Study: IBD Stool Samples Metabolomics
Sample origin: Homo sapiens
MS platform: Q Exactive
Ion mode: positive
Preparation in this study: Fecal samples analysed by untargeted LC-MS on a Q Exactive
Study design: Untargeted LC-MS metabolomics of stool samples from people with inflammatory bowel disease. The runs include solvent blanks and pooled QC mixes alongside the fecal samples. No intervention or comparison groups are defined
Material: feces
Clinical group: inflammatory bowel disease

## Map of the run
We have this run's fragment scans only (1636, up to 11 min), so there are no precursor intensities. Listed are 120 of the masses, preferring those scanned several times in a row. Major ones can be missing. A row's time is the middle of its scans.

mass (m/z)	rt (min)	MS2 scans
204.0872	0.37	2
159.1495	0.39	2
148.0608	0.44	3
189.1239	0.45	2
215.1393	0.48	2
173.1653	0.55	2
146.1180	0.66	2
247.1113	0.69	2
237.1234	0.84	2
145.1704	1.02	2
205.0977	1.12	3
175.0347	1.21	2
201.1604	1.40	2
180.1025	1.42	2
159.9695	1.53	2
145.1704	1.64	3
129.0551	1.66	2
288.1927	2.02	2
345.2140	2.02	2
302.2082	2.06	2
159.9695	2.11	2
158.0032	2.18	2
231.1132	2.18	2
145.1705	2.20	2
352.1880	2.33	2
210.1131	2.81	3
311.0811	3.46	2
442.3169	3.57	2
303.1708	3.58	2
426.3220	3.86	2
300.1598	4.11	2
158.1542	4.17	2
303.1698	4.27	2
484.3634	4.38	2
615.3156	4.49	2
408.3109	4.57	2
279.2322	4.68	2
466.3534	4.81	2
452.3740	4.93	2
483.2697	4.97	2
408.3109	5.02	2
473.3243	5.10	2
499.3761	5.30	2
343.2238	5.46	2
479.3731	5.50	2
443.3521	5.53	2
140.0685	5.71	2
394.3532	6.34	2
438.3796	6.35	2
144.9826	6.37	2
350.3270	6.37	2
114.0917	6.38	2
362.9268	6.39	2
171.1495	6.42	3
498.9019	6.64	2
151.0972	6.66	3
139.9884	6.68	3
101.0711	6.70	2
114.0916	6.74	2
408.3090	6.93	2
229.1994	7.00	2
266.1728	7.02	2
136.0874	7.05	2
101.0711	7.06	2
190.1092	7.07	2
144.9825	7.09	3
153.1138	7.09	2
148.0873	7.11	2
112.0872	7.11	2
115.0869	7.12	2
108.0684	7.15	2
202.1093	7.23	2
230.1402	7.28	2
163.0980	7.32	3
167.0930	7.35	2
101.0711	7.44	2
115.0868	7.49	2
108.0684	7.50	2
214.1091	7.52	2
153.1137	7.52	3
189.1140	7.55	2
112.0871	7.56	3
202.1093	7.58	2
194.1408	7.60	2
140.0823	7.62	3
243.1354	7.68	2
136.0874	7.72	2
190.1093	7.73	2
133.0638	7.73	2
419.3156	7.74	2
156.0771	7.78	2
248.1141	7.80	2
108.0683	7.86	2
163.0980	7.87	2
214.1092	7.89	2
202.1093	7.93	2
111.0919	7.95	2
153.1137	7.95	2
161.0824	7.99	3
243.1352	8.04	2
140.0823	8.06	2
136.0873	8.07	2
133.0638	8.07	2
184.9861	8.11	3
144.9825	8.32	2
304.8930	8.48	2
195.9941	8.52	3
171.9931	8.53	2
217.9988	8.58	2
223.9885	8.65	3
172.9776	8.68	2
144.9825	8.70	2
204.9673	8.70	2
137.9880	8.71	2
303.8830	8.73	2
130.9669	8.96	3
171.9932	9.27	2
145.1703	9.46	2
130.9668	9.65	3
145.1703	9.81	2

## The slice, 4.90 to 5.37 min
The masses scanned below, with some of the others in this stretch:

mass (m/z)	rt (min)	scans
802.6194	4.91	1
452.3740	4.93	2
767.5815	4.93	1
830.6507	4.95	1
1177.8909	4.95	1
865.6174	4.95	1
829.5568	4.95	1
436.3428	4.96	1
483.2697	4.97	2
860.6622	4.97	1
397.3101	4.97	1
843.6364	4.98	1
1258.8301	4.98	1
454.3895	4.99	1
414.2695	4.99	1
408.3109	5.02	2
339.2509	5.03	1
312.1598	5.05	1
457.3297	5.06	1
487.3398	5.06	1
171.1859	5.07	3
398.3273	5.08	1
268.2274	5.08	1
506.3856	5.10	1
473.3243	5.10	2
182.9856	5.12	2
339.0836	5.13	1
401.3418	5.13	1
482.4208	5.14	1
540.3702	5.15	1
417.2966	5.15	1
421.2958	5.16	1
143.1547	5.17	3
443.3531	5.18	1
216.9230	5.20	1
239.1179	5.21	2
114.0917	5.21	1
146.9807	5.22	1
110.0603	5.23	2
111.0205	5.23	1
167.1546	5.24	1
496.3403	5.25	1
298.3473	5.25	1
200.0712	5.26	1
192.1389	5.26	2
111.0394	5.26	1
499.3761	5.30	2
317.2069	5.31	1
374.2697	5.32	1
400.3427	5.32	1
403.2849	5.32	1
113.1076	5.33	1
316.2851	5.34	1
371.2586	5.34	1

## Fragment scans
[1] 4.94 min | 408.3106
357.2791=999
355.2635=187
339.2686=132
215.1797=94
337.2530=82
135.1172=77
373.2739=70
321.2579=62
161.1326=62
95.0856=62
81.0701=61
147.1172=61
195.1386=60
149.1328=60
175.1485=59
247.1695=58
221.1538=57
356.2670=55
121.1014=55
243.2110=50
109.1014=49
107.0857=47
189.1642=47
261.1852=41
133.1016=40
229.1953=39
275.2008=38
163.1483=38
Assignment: Level 3: related to the [M+NH4]+ ion of ChenoDeoxyCholic acid, CC(CCC(=O)O)C1CCC2C3C(O)CC4CC(O)CCC4(C)C3CCC12C, with -H2 (-2.0157 Da). Likely C24H38O4, observed as [M+NH4]+. Probably two fewer hydrogens (one more ring or double bond); the site is not known. The formula is firmer than the structure.
Annotated peaks: m/z 81.0701 C6H9+; m/z 95.0856 C7H11+; m/z 107.0857 C8H11+; m/z 109.1014 C8H13+; m/z 121.1014 C9H13+; m/z 133.1016 C10H13+; m/z 135.1172 C10H15+; m/z 147.1172 C11H15+; m/z 149.1328 C11H17+; m/z 161.1326 C12H17+; m/z 163.1483 C12H19+; m/z 175.1485 C13H19+; m/z 189.1642 C14H21+; m/z 195.1386 C12H19O2+; m/z 215.1797 C16H23+ loss of C8H19NO4; m/z 221.1538 C14H21O2+ loss of C10H21NO2; m/z 229.1953 C17H25+ loss of C7H17NO4; m/z 243.2110 C18H27+ loss of C6H15NO4; m/z 275.2008 C18H27O2+ loss of C6H15NO2; m/z 337.2530 C24H33O+; m/z 355.2635 C24H35O2+ loss of 2 H2O + NH3; m/z 373.2739 C24H37O3+ loss of H2O + NH3

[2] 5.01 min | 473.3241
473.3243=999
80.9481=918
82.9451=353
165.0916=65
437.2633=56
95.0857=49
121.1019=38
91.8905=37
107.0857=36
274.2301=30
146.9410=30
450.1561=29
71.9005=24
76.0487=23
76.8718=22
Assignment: Best ion formula, uncertain: C27H46NaO5+. Another ion of the same compound would help confirm this. Much of the strong signal is not assigned to this ion.

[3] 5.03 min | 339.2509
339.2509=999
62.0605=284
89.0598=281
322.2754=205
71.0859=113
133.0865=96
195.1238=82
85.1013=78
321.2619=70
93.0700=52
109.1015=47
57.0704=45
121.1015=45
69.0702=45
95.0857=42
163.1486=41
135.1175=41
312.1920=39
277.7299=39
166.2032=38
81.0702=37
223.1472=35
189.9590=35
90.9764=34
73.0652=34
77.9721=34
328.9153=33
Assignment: Best ion formula, uncertain: C18H36NaO4+. This scan alone may not settle the call. Estimated probability 0.90.
Annotated peaks: m/z 57.0704 C4H9+; m/z 69.0702 C5H9+; m/z 71.0859 C5H11+; m/z 73.0652 C4H9O+; m/z 81.0702 C6H9+; m/z 85.1013 C6H13+; m/z 93.0700 C7H9+; m/z 95.0857 C7H11+; m/z 109.1015 C8H13+; m/z 121.1015 C9H13+; m/z 135.1175 C10H15+; m/z 163.1486 C12H19+; m/z 339.2509 precursor

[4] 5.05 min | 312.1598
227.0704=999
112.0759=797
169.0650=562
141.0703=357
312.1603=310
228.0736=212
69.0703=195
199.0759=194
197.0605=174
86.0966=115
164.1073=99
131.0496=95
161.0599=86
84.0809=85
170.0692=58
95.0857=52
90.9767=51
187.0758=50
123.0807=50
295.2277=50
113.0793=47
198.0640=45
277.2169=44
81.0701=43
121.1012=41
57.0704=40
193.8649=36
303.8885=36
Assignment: Likely Piperettine, O=C(C=CC=CC=Cc1ccc2c(c1)OCO2)N1CCCCC1 (C19H21NO3, [M+H]+). Estimated probability 0.71. Likely class: Benzodioxoles.
Possible structures for C19H21NO3 [M+H]+ (probability): Piperettine, O=C(C=CC=CC=Cc1ccc2c(c1)OCO2)N1CCCCC1: 71%; something else: 29%
Annotated peaks: m/z 57.0704 C4H9+; m/z 69.0703 C5H9+; m/z 81.0701 C6H9+; m/z 84.0809 C5H10N+ tetrahydropyridinium (piperidine type); m/z 86.0966 C5H12N+ (*N1CCCCC1); m/z 95.0857 C7H11+; m/z 112.0759 C6H10NO+ (*C(=O)N1CCCCC1); m/z 121.1012 C9H13+ loss of C10H9NO3; m/z 123.0807 C8H11O+ loss of C11H11NO2; m/z 131.0496 C9H7O+ loss of C10H15NO2; m/z 141.0703 C11H9+ loss of C8H13NO3; m/z 161.0599 C10H9O2+ loss of C9H13NO; m/z 164.1073 C10H14NO+ (*C=CC=CC(=O)N1CCCCC1); m/z 169.0650 C12H9O+ loss of C7H13NO2; m/z 187.0758 C12H11O2+ loss of C7H11NO; m/z 197.0605 C13H9O2+ loss of C6H13NO; m/z 199.0759 C13H11O2+ (*C=CC=CC=Cc1ccc2c(c1)OCO2); m/z 227.0704 C14H11O3+ (*C(=O)C=CC=CC=Cc1ccc2c(c1)OCO2); m/z 312.1603 precursor

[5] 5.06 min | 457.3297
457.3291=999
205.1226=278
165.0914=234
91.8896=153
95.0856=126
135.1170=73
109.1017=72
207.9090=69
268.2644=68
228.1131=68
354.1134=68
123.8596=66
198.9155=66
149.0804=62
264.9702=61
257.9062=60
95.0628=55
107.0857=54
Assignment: Likely formula C27H46O4 ([M+Na]+, ion C27H46NaO4+). Estimated probability 0.92. Likely class: Steroids and steroid derivatives. Another ion of the same compound would help confirm this.
Annotated peaks: m/z 95.0856 C7H11+; m/z 107.0857 C8H11+; m/z 109.1017 C8H13+; m/z 135.1170 C10H15+; m/z 149.0804 C6H13O4+; m/z 165.0914 C10H13O2+; m/z 205.1226 C13H17O2+; m/z 228.1131 C13H17NaO2+•; m/z 457.3291 precursor

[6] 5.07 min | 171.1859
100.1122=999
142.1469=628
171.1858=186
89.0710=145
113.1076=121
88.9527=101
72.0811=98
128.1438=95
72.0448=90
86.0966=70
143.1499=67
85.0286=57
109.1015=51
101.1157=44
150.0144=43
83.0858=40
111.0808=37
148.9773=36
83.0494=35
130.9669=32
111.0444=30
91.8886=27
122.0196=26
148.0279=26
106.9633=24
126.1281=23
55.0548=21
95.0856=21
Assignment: Likely formula C10H22N2 ([M+H]+, ion C10H23N2+). Estimated probability 0.87.
Possible structures for C10H22N2 [M+H]+ (probability): N,N,N',N'-tetraethylethene-1,2-diamine, CCN(C=CN(CC)CC)CC: 17%; something else: 83%
Annotated peaks: m/z 72.0811 C4H10N+ loss of C6H13N; m/z 83.0858 C6H11+ loss of C4H12N2; m/z 86.0966 C5H12N+ loss of C5H11N; m/z 100.1122 C6H14N+ loss of C4H9N; m/z 113.1076 C6H13N2+ loss of C4H10; m/z 128.1438 C8H18N+ loss of C2H5N; m/z 171.1858 precursor

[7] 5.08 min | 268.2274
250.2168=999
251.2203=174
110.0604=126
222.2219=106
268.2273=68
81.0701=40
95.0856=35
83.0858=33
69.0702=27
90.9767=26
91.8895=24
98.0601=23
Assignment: The ion is C16H30NO2+. Estimated probability 1.00.
Annotated peaks: m/z 81.0701 C6H9+ loss of C10H21NO2; m/z 110.0604 C6H8NO+ loss of C10H22O; m/z 222.2219 C15H28N+ loss of CH2O2; m/z 250.2168 C16H28NO+ loss of H2O; m/z 268.2273 precursor

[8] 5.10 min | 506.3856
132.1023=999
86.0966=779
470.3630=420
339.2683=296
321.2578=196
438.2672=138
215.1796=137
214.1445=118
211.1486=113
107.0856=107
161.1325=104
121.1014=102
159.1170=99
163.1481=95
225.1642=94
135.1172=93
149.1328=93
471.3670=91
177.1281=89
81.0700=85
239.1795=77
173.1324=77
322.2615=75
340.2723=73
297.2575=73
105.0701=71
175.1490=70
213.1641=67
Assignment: Likely formula C30H51NO5 ([M+H]+, ion C30H52NO5+). Estimated probability 0.96.
Possible structures for C30H51NO5 [M+H]+ (probability): leucinodeoxycholic acid, CC(C)CC(NC(=O)CCC(C)C1CCC2C3CCC4CC(O)CCC4(C)C3CC(O)C12C)C(=O)O: 49%; Ile-DCA, CCC(C)C(NC(=O)CCC(C)C1CCC2C3CCC4CC(O)CCC4(C)C3CC(O)C12C)C(=O)O: 11%; Leucine conjugated chenodeoxycholic acid, CC(C)CC(NC(=O)CCC(C)C1CCC2C3C(O)CC4CC(O)CCC4(C)C3CCC12C)C(=O)O: 3%; something else: 37%
Annotated peaks: m/z 81.0700 C6H9+; m/z 86.0966 C5H12N+; m/z 105.0701 C8H9+; m/z 107.0856 C8H11+; m/z 121.1014 C9H13+; m/z 132.1023 C6H14NO2+; m/z 135.1172 C10H15+; m/z 149.1328 C11H17+; m/z 159.1170 C12H15+; m/z 161.1325 C12H17+; m/z 163.1481 C12H19+; m/z 173.1324 C13H17+; m/z 175.1490 C13H19+; m/z 177.1281 C12H17O+; m/z 211.1486 C16H19+; m/z 213.1641 C16H21+; m/z 214.1445 C11H20NO3+; m/z 215.1796 C16H23+; m/z 225.1642 C17H21+; m/z 239.1795 C18H23+; m/z 297.2575 C22H33+; m/z 470.3630 C30H48NO3+ loss of 2 H2O

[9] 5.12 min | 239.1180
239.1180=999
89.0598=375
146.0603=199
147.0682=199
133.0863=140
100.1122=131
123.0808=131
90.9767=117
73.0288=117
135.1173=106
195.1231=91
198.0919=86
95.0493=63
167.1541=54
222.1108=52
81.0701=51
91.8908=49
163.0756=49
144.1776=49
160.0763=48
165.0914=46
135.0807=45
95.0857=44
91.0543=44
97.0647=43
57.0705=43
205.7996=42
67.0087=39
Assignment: Best ion formula, uncertain: C15H15N2O+. This scan alone may not settle the call.

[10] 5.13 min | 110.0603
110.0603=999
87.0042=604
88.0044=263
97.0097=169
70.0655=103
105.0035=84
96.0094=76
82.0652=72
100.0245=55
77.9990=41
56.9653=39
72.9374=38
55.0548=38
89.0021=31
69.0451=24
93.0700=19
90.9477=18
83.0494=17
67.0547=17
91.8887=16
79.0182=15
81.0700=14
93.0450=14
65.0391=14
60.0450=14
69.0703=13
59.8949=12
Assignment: The ion is C6H8NO+. Another ion of the same compound would help confirm this.

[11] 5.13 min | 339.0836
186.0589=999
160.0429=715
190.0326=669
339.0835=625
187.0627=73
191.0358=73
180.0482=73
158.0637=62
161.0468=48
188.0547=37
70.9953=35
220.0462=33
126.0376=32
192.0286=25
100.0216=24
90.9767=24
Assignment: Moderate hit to Pyochelin Methyl Ester, COC(=O)C1CSC(C2CSC(c3ccccc3O)=N2)N1C; C15H18N2O3S2 as [M+H]+. The formula is firmer than the structure.
Annotated peaks: m/z 70.9953 C3H3S+; m/z 100.0216 C4H6NS+; m/z 126.0376 C6H8NS+; m/z 158.0637 C7H12NOS+ loss of C8H7NO2S; m/z 160.0429 C6H10NO2S+ loss of C9H9NOS; m/z 180.0482 C9H10NOS+ loss of C6H9NO2S; m/z 186.0589 C8H12NO2S+ loss of C7H7NOS; m/z 190.0326 C10H8NOS+ loss of C5H11NO2S; m/z 339.0835 precursor

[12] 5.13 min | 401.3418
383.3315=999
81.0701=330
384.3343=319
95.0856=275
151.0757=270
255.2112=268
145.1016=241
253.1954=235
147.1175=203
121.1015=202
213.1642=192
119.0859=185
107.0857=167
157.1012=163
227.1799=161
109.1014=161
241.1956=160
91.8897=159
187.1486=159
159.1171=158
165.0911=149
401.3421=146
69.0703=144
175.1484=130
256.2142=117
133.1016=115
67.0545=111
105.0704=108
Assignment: [M+H-2H2O]+ of C27H48O4; probably 5beta-cholestane-3alpha,7alpha,12alpha,26-tetrol, CC(CO)CCCC(C)C1CCC2C3C(O)CC4CC(O)CCC4(C)C3CC(O)C12C or a near isomer. Estimated probability 0.76. Likely class: Steroids and steroid derivatives.
Possible structures for C27H48O4 [M+H-2H2O]+ (probability): 5beta-cholestane-3alpha,7alpha,12alpha,26-tetrol, CC(CO)CCCC(C)C1CCC2C3C(O)CC4CC(O)CCC4(C)C3CC(O)C12C: 24%; something else: 76%
Annotated peaks: m/z 67.0545 C5H7+; m/z 69.0703 C5H9+; m/z 81.0701 C6H9+; m/z 95.0856 C7H11+; m/z 105.0704 C8H9+; m/z 107.0857 C8H11+; m/z 109.1014 C8H13+; m/z 119.0859 C9H11+; m/z 121.1015 C9H13+; m/z 133.1016 C10H13+; m/z 145.1016 C11H13+; m/z 147.1175 C11H15+; m/z 151.0757 C9H11O2+; m/z 157.1012 C12H13+; m/z 159.1171 C12H15+; m/z 165.0911 C10H13O2+; m/z 175.1484 C13H19+; m/z 187.1486 C14H19+; m/z 213.1642 C16H21+ loss of C11H24O2; m/z 227.1799 C17H23+ loss of C10H22O2; m/z 241.1956 C18H25+ loss of C9H20O2; m/z 255.2112 C19H27+ loss of C8H18O2; m/z 383.3315 C27H43O+ loss of H2O; m/z 401.3421 precursor

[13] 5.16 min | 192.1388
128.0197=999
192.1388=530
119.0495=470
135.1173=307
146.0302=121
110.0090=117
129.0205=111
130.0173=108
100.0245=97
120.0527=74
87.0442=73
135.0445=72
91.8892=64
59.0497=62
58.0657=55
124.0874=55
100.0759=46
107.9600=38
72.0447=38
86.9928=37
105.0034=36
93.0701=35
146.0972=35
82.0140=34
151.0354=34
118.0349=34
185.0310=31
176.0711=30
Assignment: Best ion formula, uncertain: C12H18NO+. Much of the strong signal is not assigned to this ion.

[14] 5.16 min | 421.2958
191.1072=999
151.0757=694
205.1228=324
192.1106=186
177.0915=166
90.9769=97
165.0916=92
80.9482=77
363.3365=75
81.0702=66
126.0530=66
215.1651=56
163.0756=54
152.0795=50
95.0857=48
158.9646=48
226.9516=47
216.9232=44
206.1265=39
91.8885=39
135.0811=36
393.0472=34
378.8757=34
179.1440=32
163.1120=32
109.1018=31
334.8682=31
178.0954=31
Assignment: Best ion formula, uncertain: C25H41O5+. Estimated probability 0.65.
Annotated peaks: m/z 81.0702 C6H9+; m/z 95.0857 C7H11+; m/z 151.0757 C9H11O2+; m/z 163.0756 C10H11O2+; m/z 165.0916 C10H13O2+; m/z 177.0915 C11H13O2+; m/z 191.1072 C12H15O2+; m/z 205.1228 C13H17O2+; m/z 215.1651 C12H23O3+

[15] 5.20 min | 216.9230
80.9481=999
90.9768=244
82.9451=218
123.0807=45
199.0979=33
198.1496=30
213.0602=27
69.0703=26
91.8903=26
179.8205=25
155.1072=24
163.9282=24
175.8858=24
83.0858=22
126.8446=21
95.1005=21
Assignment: Probably not a sample metabolite as such: salt cluster ion, C2O2ClF3Na3+. Estimated probability 0.97.

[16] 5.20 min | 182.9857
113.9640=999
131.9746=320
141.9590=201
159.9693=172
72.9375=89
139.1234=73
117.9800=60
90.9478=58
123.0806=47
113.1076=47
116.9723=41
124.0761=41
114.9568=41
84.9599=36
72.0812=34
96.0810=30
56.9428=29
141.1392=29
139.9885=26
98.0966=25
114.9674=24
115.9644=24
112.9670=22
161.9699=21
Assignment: Likely inorganic or metal-containing ion. Estimated probability 0.80.

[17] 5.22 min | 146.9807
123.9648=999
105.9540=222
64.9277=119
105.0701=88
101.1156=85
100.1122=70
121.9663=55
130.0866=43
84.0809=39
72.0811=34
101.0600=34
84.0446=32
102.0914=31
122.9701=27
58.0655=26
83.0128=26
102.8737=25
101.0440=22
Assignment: Likely inorganic or metal-containing ion. Estimated probability 0.80.

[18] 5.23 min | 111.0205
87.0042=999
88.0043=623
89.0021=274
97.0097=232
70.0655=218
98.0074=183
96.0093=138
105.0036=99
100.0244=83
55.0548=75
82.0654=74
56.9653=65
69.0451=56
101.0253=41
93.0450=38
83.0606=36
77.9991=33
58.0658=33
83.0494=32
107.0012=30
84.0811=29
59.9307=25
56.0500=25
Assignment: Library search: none. Formula: undetermined.

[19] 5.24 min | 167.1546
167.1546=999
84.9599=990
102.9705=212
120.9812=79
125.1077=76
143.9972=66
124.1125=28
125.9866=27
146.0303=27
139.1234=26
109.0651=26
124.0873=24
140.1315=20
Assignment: Best ion formula, uncertain: C10H19N2+. This spectrum alone may not be enough to confirm it. Much of the strong signal is not assigned to this ion.

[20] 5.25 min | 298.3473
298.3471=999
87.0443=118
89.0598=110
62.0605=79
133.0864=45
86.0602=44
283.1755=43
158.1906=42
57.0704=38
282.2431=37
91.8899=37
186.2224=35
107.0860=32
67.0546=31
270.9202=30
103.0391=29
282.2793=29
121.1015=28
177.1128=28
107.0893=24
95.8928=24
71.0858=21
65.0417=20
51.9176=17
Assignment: Best ion formula, uncertain: C20H44N+.

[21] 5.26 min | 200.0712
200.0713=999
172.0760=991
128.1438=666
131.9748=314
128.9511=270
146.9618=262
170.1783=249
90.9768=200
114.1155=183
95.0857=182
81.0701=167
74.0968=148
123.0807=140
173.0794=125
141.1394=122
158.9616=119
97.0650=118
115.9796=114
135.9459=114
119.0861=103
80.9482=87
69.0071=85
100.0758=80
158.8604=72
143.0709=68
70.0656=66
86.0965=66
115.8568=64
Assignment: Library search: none. Formula: undetermined. Neutral losses: CO to 172.0760. Small ions: 123.0807 C8H11O+.

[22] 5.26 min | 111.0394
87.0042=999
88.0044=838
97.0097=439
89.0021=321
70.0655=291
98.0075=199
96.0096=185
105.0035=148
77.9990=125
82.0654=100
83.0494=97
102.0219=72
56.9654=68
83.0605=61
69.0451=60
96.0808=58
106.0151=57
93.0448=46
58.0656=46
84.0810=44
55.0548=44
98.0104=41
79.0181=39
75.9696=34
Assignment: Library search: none. Formula: undetermined.

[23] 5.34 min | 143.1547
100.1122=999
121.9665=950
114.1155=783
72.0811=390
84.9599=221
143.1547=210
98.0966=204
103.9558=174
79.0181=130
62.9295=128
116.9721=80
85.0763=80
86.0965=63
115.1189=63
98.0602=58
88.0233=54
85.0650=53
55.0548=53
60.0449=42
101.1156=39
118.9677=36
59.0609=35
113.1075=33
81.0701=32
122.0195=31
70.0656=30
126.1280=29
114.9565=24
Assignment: Likely formula C8H18N2 ([M+H]+, ion C8H19N2+). Estimated probability 0.80.
Annotated peaks: m/z 55.0548 C4H7+ loss of C4H12N2; m/z 72.0811 C4H10N+ loss of C4H9N; m/z 85.0763 C4H9N2+ loss of C4H10; m/z 86.0965 C5H12N+ loss of C3H7N; m/z 98.0966 C6H12N+ loss of C2H7N; m/z 100.1122 C6H14N+ loss of C2H5N; m/z 143.1547 precursor

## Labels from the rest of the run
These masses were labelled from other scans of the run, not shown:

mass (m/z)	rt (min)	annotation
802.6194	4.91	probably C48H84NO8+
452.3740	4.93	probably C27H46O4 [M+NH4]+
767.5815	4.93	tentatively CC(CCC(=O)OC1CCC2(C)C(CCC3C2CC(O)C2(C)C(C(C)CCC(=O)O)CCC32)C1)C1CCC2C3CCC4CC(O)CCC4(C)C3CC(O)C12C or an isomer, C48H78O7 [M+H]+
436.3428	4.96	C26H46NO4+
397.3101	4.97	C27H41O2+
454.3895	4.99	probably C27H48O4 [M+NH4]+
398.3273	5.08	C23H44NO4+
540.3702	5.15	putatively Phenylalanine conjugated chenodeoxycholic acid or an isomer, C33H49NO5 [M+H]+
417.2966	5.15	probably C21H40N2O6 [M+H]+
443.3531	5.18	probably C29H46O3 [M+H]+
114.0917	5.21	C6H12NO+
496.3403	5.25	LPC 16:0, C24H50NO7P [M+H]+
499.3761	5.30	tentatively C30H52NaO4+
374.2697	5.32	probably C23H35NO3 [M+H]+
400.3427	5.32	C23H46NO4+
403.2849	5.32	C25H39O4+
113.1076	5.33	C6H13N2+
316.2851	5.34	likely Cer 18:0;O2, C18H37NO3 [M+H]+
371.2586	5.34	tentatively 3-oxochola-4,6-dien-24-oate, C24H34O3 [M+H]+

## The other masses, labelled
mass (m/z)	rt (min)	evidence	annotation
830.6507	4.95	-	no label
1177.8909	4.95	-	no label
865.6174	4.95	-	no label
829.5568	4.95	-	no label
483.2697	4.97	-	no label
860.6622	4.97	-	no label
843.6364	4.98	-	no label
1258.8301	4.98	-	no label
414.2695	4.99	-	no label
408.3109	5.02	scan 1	probably C24H38O4 [M+NH4]+
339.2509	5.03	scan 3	tentatively C18H36NaO4+
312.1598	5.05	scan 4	likely Piperettine, C19H21NO3 [M+H]+
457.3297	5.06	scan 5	probably C27H46O4 [M+Na]+
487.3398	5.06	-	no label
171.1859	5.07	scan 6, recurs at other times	probably C10H22N2 [M+H]+ (perhaps background, or a peak's tail)
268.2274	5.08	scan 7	C16H30NO2+
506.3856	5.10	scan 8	probably C30H51NO5 [M+H]+
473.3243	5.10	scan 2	tentatively C27H46NaO5+ (the spectrum may be mixed)
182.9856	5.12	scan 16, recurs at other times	probably an inorganic or metal-containing ion (perhaps background, or a peak's tail)
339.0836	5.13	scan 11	tentatively Pyochelin Methyl Ester or an isomer, C15H18N2O3S2 [M+H]+
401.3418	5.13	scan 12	likely 5beta-cholestane-3alpha,7alpha,12alpha,26-tetrol or an isomer, C27H48O4 [M+H-2H2O]+
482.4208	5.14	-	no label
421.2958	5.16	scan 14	tentatively C25H41O5+
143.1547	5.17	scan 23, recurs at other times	probably C8H18N2 [M+H]+ (perhaps background, or a peak's tail)
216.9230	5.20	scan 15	probably a salt cluster ion
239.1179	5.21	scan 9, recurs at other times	tentatively C15H15N2O+ (perhaps background, or a peak's tail)
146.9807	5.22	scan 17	probably an inorganic or metal-containing ion
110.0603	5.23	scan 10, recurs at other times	probably C6H8NO+ (perhaps background, or a peak's tail)
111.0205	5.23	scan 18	no label
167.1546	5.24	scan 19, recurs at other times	tentatively C10H19N2+ (the spectrum may be mixed) (perhaps background, or a peak's tail)
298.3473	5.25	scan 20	tentatively C20H44N+
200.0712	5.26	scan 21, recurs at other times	no label (perhaps background, or a peak's tail)
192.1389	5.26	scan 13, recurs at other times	tentatively C12H18NO+ (the spectrum may be mixed) (perhaps background, or a peak's tail)
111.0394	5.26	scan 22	no label
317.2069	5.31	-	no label